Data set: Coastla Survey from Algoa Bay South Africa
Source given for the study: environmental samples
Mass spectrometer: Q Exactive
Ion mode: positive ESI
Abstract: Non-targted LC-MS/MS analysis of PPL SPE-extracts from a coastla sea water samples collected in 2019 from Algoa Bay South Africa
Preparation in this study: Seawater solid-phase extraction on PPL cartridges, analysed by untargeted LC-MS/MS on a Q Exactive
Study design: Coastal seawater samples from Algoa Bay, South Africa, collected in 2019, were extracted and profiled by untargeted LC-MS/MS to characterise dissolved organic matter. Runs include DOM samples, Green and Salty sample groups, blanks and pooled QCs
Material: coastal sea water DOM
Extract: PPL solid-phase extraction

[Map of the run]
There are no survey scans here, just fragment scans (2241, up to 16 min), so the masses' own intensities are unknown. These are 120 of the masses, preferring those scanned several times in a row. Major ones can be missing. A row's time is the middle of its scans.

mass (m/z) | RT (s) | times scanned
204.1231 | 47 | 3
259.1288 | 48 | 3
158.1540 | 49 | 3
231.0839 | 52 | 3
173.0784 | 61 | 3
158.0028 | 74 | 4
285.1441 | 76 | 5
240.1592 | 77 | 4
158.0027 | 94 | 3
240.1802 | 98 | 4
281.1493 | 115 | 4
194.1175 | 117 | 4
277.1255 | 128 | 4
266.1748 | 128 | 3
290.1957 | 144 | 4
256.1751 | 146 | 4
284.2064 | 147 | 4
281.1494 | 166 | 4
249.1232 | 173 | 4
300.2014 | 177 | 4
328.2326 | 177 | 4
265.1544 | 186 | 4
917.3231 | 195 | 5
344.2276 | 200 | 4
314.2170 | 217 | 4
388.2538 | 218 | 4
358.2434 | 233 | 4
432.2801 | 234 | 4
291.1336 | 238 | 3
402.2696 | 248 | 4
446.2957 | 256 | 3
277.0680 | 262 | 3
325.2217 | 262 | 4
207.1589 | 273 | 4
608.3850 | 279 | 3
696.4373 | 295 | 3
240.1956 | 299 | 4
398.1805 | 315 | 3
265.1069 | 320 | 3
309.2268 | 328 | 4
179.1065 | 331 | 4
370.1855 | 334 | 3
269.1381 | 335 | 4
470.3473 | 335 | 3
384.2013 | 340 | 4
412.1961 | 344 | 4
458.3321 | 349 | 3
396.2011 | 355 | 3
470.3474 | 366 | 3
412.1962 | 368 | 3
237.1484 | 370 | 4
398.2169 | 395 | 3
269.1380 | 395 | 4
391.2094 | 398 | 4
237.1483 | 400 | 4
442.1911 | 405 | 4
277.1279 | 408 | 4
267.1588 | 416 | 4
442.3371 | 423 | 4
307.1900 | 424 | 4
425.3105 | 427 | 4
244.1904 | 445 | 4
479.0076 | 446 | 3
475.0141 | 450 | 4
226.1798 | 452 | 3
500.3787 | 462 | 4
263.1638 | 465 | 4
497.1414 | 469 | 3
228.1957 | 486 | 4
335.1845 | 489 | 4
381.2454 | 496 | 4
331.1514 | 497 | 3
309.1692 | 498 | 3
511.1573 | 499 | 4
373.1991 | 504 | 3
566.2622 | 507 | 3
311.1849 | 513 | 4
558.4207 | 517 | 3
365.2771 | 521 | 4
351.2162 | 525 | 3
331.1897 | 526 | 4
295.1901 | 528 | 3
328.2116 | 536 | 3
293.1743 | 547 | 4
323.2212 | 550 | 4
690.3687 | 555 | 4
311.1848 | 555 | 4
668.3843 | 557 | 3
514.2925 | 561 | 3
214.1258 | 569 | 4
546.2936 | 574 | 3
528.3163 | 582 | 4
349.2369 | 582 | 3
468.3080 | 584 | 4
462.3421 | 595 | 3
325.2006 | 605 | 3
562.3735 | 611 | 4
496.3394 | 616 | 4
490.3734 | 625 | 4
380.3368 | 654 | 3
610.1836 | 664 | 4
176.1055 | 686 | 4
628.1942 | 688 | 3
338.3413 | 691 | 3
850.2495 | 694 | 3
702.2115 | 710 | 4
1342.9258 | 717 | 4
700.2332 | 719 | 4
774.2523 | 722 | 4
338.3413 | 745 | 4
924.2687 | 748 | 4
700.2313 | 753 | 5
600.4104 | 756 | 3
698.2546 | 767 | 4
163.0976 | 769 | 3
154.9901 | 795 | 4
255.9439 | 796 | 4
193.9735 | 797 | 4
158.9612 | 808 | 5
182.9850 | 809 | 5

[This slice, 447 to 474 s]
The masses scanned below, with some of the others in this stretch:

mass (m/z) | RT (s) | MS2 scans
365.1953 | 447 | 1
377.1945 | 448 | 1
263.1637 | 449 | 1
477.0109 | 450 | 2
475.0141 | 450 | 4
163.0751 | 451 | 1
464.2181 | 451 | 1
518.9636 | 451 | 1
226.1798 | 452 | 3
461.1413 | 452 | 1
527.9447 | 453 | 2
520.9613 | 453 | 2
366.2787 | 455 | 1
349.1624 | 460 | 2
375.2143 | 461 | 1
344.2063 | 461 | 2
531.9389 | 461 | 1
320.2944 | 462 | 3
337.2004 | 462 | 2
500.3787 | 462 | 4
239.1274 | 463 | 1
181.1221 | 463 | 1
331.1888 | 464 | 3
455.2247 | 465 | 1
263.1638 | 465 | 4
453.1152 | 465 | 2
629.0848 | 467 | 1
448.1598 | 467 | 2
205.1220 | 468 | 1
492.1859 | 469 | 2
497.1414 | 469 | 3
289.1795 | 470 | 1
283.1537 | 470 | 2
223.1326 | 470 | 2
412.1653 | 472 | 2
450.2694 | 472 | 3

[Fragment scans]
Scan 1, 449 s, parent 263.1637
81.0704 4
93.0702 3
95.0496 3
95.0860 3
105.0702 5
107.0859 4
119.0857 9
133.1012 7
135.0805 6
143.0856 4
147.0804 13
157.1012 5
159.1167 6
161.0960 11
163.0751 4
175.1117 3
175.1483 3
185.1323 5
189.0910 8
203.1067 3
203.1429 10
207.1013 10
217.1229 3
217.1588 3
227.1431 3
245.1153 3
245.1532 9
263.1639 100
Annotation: The ion is C16H23O3+. (p = 1.00).
Peak assignments:
263.1639 C16H23O3+ precursor
245.1532 C16H21O2+
227.1431 C16H19O+
217.1588 C15H21O+
217.1229 C14H17O2+
207.1013 C12H15O3+
203.1429 C14H19O+
203.1067 C13H15O2+
189.0910 C12H13O2+
185.1323 C14H17+
175.1483 C13H19+
175.1117 C12H15O+
163.0751 C10H11O2+
161.0960 C11H13O+
159.1167 C12H15+
157.1012 C12H13+
147.0804 C10H11O+
143.0856 C11H11+
135.0805 C9H11O+
133.1012 C10H13+
119.0857 C9H11+
107.0859 C8H11+
105.0702 C8H9+
95.0860 C7H11+
95.0496 C6H7O+
93.0702 C7H9+
81.0704 C6H9+

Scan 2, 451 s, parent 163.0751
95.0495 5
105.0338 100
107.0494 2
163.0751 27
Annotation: The ion is C10H11O2+. (p = 1.00).
Peak assignments:
163.0751 C10H11O2+ precursor
105.0338 C7H5O+
95.0495 C6H7O+

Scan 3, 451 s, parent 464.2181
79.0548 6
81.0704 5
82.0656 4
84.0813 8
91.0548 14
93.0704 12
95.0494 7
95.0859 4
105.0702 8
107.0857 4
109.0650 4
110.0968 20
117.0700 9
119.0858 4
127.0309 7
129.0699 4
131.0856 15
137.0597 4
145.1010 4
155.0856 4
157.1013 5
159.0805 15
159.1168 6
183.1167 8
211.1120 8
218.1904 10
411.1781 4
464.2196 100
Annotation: Tentative composition C26H30N3O5+. A better scan would help confirm this. (p = 0.82).
Peak assignments:
464.2196 C26H30N3O5+ precursor
218.1904 C15H24N+
211.1120 C15H15O+
183.1167 C14H15+
159.1168 C12H15+
159.0805 C11H11O+
157.1013 C12H13+
155.0856 C12H11+
145.1010 C11H13+
137.0597 C8H9O2+
131.0856 C10H11+
129.0699 C10H9+
119.0858 C9H11+
117.0700 C9H9+
110.0968 C7H12N+
109.0650 C7H9O+
107.0857 C8H11+
105.0702 C8H9+
95.0859 C7H11+
95.0494 C6H7O+
93.0704 C7H9+
91.0548 C7H7+
84.0813 C5H10N+
82.0656 C5H8N+
81.0704 C6H9+
79.0548 C6H7+

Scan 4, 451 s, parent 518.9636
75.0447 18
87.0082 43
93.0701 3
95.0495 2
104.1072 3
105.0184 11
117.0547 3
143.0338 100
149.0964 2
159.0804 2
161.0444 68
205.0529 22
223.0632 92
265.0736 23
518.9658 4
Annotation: Small ions: 105.0184 C3H5O4+, 87.0082 C3H3O3+, 75.0447 C3H7O2+.

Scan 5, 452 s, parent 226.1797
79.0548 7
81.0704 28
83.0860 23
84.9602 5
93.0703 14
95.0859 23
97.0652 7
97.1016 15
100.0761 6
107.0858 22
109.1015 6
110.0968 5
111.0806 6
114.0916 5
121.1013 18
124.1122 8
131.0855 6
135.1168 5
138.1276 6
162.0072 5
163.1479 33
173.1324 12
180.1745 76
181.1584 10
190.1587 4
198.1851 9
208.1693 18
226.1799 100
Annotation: Level 3: related to the [M+H-H2O]+ ion of Brassylic acid, O=C(O)CCCCCCCCCCCC(=O)O, with +HN -O (-0.9840 Da). Ion formula C13H24NO2+. Reads as O replaced by NH (such as acid to amide). The link is tentative.
Peak assignments:
226.1799 C13H24NO2+ precursor
208.1693 C13H22NO+
190.1587 C13H20N+
181.1584 C12H21O+
180.1745 C12H22N+
173.1324 C13H17+
163.1479 C12H19+
138.1276 C9H16N+
135.1168 C10H15+
131.0855 C10H11+
124.1122 C8H14N+
121.1013 C9H13+
114.0916 C6H12NO+
111.0806 C7H11O+
110.0968 C7H12N+
109.1015 C8H13+
107.0858 C8H11+
100.0761 C5H10NO+
97.1016 C7H13+
97.0652 C6H9O+
95.0859 C7H11+
93.0703 C7H9+
83.0860 C6H11+
81.0704 C6H9+
79.0548 C6H7+

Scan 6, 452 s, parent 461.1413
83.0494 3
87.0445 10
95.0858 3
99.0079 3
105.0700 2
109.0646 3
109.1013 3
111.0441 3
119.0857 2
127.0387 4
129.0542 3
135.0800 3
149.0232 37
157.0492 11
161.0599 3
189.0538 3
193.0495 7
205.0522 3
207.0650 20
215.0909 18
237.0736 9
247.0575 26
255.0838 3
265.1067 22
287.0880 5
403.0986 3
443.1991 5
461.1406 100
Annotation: Ion C21H26NaO10+, likely [M+Na]+ of C21H26O10; structure open. (p = 0.93).
Peak assignments:
461.1406 C21H26NaO10+ precursor
265.1067 C14H17O5+
255.0838 C10H16NaO6+
247.0575 C11H12NaO5+
237.0736 C10H14NaO5+
215.0909 C10H15O5+
207.0650 C11H11O4+
193.0495 C10H9O4+
161.0599 C10H9O2+
157.0492 C7H9O4+
149.0232 C8H5O3+
135.0800 C9H11O+
129.0542 C6H9O3+
127.0387 C6H7O3+
119.0857 C9H11+
111.0441 C6H7O2+
109.1013 C8H13+
109.0646 C7H9O+
105.0700 C8H9+
99.0079 C4H3O3+
95.0858 C7H11+
87.0445 C4H7O2+
83.0494 C5H7O+

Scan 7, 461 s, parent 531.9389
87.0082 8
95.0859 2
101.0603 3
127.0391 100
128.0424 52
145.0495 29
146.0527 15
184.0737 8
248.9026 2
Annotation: Small ions: 127.0391 C6H7O3+, 87.0082 C3H3O3+.

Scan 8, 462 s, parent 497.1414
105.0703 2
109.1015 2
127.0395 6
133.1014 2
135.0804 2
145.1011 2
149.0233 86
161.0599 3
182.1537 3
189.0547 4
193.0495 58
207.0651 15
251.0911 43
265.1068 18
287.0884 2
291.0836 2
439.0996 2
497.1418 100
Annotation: Ion C24H26NaO10+, likely [M+Na]+ of C24H26O10; structure open. (p = 0.98).
Peak assignments:
497.1418 C24H26NaO10+ precursor
265.1068 C14H17O5+
251.0911 C13H15O5+
207.0651 C11H11O4+
193.0495 C10H9O4+
189.0547 C11H9O3+
161.0599 C10H9O2+
149.0233 C8H5O3+
127.0395 C6H7O3+

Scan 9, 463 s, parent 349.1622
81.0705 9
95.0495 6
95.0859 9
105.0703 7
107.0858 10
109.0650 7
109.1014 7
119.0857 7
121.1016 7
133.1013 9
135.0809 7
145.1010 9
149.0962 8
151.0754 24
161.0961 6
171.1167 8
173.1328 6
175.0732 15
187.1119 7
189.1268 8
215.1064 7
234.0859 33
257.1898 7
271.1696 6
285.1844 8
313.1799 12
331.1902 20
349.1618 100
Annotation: The ion is C17H26NaO6+. Another ion of the same compound would help confirm this. (p = 0.93).
Peak assignments:
349.1618 C17H26NaO6+ precursor
234.0859 C11H15NaO4+•
215.1064 C14H15O2+
189.1268 C13H17O+
187.1119 C13H15O+
175.0732 C9H12NaO2+
173.1328 C13H17+
171.1167 C13H15+
161.0961 C11H13O+
151.0754 C9H11O2+
149.0962 C10H13O+
145.1010 C11H13+
135.0809 C9H11O+
133.1013 C10H13+
121.1016 C9H13+
119.0857 C9H11+
109.1014 C8H13+
109.0650 C7H9O+
107.0858 C8H11+
105.0703 C8H9+
95.0859 C7H11+
95.0495 C6H7O+
81.0705 C6H9+

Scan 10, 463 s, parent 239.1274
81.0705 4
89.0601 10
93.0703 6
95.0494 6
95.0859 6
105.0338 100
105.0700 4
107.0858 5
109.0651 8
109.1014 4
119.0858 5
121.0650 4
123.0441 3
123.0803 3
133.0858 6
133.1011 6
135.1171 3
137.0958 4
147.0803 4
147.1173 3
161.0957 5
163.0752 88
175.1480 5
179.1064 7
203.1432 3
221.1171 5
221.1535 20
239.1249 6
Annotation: Ion C13H19O4+, likely [M+H]+ of C13H18O4; structure open. (p = 0.93). Likely class: Benzene and substituted derivatives.
Peak assignments:
221.1171 C13H17O3+
179.1064 C11H15O2+
163.0752 C10H11O2+
161.0957 C11H13O+
147.0803 C10H11O+
133.1011 C10H13+
133.0858 C6H13O3+
119.0858 C9H11+
109.1014 C8H13+
109.0651 C7H9O+
107.0858 C8H11+
105.0338 C7H5O+
95.0859 C7H11+
95.0494 C6H7O+
93.0703 C7H9+
89.0601 C4H9O2+
81.0705 C6H9+

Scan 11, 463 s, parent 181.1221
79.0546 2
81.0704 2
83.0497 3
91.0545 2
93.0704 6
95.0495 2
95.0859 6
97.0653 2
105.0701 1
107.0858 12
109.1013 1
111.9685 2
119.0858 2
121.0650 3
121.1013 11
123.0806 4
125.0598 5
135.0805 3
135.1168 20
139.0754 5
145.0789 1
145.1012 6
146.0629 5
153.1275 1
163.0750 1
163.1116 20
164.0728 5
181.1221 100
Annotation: The ion is C11H17O2+. (p = 1.00). Likely class: Benzofurans.
Peak assignments:
181.1221 C11H17O2+ precursor
163.1116 C11H15O+
153.1275 C10H17O+
145.1012 C11H13+
139.0754 C8H11O2+
135.1168 C10H15+
135.0805 C9H11O+
125.0598 C7H9O2+
123.0806 C8H11O+
121.1013 C9H13+
121.0650 C8H9O+
119.0858 C9H11+
109.1013 C8H13+
107.0858 C8H11+
105.0701 C8H9+
97.0653 C6H9O+
95.0859 C7H11+
95.0495 C6H7O+
93.0704 C7H9+
91.0545 C7H7+
83.0497 C5H7O+
81.0704 C6H9+
79.0546 C6H7+

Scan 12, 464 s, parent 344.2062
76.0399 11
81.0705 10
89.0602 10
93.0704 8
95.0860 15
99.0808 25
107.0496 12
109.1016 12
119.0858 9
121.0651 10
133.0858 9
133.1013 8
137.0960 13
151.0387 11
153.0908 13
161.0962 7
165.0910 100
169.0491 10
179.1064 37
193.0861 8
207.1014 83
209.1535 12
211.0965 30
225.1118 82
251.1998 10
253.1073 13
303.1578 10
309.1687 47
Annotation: Ion C17H30NO6+, likely [M+NH4]+ of C17H26O6; structure open. (p = 0.96).
Peak assignments:
225.1118 C12H17O4+
211.0965 C11H15O4+
209.1535 C13H21O2+
179.1064 C11H15O2+
169.0491 C8H9O4+
165.0910 C10H13O2+
161.0962 C11H13O+
153.0908 C9H13O2+
151.0387 C8H7O3+
137.0960 C9H13O+
133.1013 C10H13+
133.0858 C6H13O3+
121.0651 C8H9O+
119.0858 C9H11+
109.1016 C8H13+
107.0496 C7H7O+
99.0808 C6H11O+
95.0860 C7H11+
93.0704 C7H9+
89.0602 C4H9O2+
81.0705 C6H9+

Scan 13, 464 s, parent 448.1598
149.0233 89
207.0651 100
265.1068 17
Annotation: The ion is C22H26NO9+. (p = 1.00).
Peak assignments:
265.1068 C14H17O5+
207.0651 C11H11O4+
149.0233 C8H5O3+

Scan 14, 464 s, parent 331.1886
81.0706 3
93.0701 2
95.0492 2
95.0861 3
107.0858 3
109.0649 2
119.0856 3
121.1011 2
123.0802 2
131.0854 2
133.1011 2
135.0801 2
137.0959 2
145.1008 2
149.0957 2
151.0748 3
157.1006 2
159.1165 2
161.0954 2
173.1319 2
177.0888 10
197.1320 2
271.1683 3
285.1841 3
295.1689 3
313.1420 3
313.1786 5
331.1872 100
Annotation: Precursor loses H2O to 313.1786, 2 H2O to 295.1689, CH2O2 to 285.1841, C2H4O2 to 271.1683. Small ions: 137.0959 C9H13O+, 133.1011 C10H13+, 131.0854 C10H11+, 123.0802 C8H11O+, 121.1011 C9H13+, 119.0856 C9H11+, 109.0649 C7H9O+, 107.0858 C8H11+, 95.0861 C7H11+, 95.0492 C6H7O+, 93.0701 C7H9+, 81.0706 C6H9+.

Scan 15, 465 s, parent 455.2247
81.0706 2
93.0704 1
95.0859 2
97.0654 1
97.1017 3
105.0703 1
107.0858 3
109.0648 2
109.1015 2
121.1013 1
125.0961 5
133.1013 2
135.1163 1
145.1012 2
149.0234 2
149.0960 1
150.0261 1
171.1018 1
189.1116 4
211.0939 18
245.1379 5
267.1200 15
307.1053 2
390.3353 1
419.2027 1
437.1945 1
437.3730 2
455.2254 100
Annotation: Tentative composition C21H36NaO9+.
Peak assignments:
455.2254 C21H36NaO9+ precursor
267.1200 C12H20NaO5+
245.1379 C12H21O5+
211.0939 C9H16NaO4+
189.1116 C9H17O4+
171.1018 C9H15O3+
149.0960 C10H13O+
149.0234 C8H5O3+
145.1012 C11H13+
135.1163 C10H15+
133.1013 C10H13+
125.0961 C8H13O+
121.1013 C9H13+
109.1015 C8H13+
109.0648 C7H9O+
107.0858 C8H11+
105.0703 C8H9+
97.1017 C7H13+
97.0654 C6H9O+
95.0859 C7H11+
93.0704 C7H9+
81.0706 C6H9+

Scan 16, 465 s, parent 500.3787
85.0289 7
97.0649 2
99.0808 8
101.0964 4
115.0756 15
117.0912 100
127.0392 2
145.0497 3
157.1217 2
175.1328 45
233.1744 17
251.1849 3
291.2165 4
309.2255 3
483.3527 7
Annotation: Likely PPG (8), CC(O)COC(C)COC(C)COC(C)COC(C)COC(C)COC(C)COC(C)CO (C24H50O9, [M+NH4]+). (p = 0.77).
Peak assignments:
483.3527 C24H51O9+
233.1744 C12H25O4+
175.1328 C9H19O3+
117.0912 C6H13O2+
115.0756 C6H11O2+
99.0808 C6H11O+
85.0289 C4H5O2+
Candidates for C24H50O9 [M+NH4]+, with the chance of each:
77% PPG (8), CC(O)COC(C)COC(C)COC(C)COC(C)COC(C)COC(C)COC(C)CO
5% OCCCOCCCOCCCOCCCOCCCOCCCOCCCOCCCO
4% CC(O)COC(C)COC(C)COC(C)COCC(C)OCC(C)OCC(C)OCC(C)O
14% not listed

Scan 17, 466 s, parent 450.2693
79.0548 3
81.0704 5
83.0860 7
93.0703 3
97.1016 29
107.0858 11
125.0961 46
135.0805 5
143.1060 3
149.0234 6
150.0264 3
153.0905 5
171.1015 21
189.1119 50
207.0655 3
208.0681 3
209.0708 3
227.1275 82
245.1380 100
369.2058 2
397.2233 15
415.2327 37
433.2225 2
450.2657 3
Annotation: Tentative composition C21H40NO9+.
Peak assignments:
450.2657 C21H40NO9+ precursor
415.2327 C21H35O8+
397.2233 C21H33O7+
245.1380 C12H21O5+
227.1275 C12H19O4+
189.1119 C9H17O4+
171.1015 C9H15O3+
153.0905 C9H13O2+
149.0234 C8H5O3+
135.0805 C9H11O+
125.0961 C8H13O+
107.0858 C8H11+
97.1016 C7H13+
83.0860 C6H11+
81.0704 C6H9+

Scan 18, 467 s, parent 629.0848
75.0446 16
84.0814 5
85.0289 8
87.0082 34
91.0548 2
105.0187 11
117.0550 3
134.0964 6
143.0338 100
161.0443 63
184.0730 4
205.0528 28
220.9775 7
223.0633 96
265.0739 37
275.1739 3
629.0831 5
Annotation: Small ions: 134.0964 C9H12N+, 105.0187 C3H5O4+, 87.0082 C3H3O3+, 85.0289 C4H5O2+, 84.0814 C5H10N+, 75.0446 C3H7O2+.

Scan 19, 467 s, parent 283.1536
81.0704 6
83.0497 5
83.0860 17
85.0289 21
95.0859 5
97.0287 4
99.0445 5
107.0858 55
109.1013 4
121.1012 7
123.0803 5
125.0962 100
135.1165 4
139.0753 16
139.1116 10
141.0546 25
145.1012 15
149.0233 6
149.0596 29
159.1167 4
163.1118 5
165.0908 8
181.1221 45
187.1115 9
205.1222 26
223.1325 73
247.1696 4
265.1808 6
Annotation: Ion C15H23O5+, likely [M+H]+ of C15H22O5; structure open. (p = 0.89).
Peak assignments:
223.1325 C13H19O3+
205.1222 C13H17O2+
187.1115 C13H15O+
181.1221 C11H17O2+
165.0908 C10H13O2+
163.1118 C11H15O+
159.1167 C12H15+
149.0596 C9H9O2+
149.0233 C8H5O3+
145.1012 C11H13+
141.0546 C7H9O3+
139.1116 C9H15O+
139.0753 C8H11O2+
125.0962 C8H13O+
123.0803 C8H11O+
121.1012 C9H13+
107.0858 C8H11+
99.0445 C5H7O2+
95.0859 C7H11+
85.0289 C4H5O2+
83.0860 C6H11+
83.0497 C5H7O+
81.0704 C6H9+

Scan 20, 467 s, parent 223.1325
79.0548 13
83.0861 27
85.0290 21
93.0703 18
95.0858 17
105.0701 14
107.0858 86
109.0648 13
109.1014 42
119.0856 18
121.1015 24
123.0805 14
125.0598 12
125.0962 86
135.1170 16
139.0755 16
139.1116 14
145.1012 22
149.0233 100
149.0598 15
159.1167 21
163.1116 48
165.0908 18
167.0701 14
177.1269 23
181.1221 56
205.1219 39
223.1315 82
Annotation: Precursor loses H2O to 205.1219, C2H2O to 181.1221, CH2O2 to 177.1269, C2H4O2 to 163.1116. Small ions: 163.1116 C11H15O+, 159.1167 C12H15+, 145.1012 C11H13+, 139.1116 C9H15O+, 135.1170 C10H15+, 125.0962 C8H13O+, 125.0598 C7H9O2+, 123.0805 C8H11O+, 121.1015 C9H13+, 119.0856 C9H11+, 109.1014 C8H13+, 109.0648 C7H9O+, 107.0858 C8H11+, 105.0701 C8H9+, 95.0858 C7H11+, 93.0703 C7H9+, 85.0290 C4H5O2+, 83.0861 C6H11+, 79.0548 C6H7+.

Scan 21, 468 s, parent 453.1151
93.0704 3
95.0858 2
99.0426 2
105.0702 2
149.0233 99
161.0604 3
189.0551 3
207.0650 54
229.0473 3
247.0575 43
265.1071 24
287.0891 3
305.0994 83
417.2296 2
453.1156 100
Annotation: Ion C22H22NaO9+, likely [M+Na]+ of C22H22O9; structure open. (p = 0.99).
Peak assignments:
453.1156 C22H22NaO9+ precursor
305.0994 C14H18NaO6+
265.1071 C14H17O5+
247.0575 C11H12NaO5+
207.0650 C11H11O4+
149.0233 C8H5O3+

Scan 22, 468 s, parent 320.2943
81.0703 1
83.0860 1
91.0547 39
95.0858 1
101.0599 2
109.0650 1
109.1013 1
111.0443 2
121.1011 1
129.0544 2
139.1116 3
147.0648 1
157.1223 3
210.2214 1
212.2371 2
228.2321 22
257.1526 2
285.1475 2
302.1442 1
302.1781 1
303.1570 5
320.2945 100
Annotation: The ion is C21H38NO+. (p = 1.00). Likely class: Benzene and substituted derivatives.
Peak assignments:
320.2945 C21H38NO+ precursor
228.2321 C14H30NO+
212.2371 C14H30N+
139.1116 C9H15O+
91.0547 C7H7+
Candidates for C21H38NO [M]+, with the chance of each:
18% benzyl-(2-hydroxydodecyl)-dimethylazanium, CCCCCCCCCCC(O)C[N+](C)(C)Cc1ccccc1
12% benzyl-(12-hydroxydodecyl)-dimethylazanium, C[N+](C)(CCCCCCCCCCCCO)Cc1ccccc1
5% benzyl-(11-hydroxydodecyl)-dimethylazanium, CC(O)CCCCCCCCCC[N+](C)(C)Cc1ccccc1
65% not listed

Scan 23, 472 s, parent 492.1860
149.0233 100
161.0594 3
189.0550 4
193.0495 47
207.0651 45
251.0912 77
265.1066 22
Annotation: Comes out with scan 8, and the two masses fit one molecule, C24H26O10, as [M+Na]+ there and [M+NH4]+ here. The ion is then C24H30NO10+.
Peak assignments:
265.1066 C14H17O5+
251.0912 C13H15O5+
207.0651 C11H11O4+
193.0495 C10H9O4+
149.0233 C8H5O3+

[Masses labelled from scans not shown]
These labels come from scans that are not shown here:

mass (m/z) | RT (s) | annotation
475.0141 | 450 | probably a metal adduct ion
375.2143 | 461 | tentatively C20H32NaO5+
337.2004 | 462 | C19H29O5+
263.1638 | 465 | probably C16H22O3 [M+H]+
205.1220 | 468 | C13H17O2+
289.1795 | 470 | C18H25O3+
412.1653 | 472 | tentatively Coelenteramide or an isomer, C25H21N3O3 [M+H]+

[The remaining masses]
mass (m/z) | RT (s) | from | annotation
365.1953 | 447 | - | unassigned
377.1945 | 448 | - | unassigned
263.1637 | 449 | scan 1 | C16H23O3+
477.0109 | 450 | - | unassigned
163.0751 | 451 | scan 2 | C10H11O2+
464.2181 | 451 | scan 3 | tentatively C26H30N3O5+
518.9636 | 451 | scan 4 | unassigned
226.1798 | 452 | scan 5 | C13H24NO2+
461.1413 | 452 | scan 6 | probably C21H26O10 [M+Na]+
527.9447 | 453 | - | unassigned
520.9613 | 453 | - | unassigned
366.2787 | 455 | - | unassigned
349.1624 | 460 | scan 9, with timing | probably [M+Na]+ of the molecule that gives 344.2063 (C17H26O6)
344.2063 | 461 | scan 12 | probably C17H26O6 [M+NH4]+
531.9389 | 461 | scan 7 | unassigned
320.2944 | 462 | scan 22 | C21H38NO+
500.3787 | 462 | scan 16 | likely PPG (8), C24H50O9 [M+NH4]+, usually a lab contaminant
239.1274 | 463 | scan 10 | probably C13H18O4 [M+H]+
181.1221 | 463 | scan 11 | C11H17O2+
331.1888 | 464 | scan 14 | unassigned
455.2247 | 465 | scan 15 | tentatively C21H36NaO9+
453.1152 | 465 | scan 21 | probably C22H22O9 [M+Na]+
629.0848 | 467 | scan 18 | unassigned
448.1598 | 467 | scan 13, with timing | probably [M+NH4]+ of the molecule that gives 453.1152 (C22H22O9)
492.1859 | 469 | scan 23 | probably C24H26O10 [M+NH4]+
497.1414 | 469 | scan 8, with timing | probably [M+Na]+ of the molecule that gives 492.1859 (C24H26O10)
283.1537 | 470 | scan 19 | probably C15H22O5 [M+H]+
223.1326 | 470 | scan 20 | unassigned
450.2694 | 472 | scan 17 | tentatively C21H40NO9+

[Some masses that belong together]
- At 461 s, 2 masses probably come from one molecule, C17H26O6: 344.2063 [M+NH4]+ and 349.1624 [M+Na]+.
- At 465 s, 2 masses probably come from one molecule, C22H22O9: 453.1152 [M+Na]+ and 448.1598 [M+NH4]+.
- At 469 s, 2 masses probably come from one molecule, C24H26O10: 492.1859 [M+NH4]+ and 497.1414 [M+Na]+.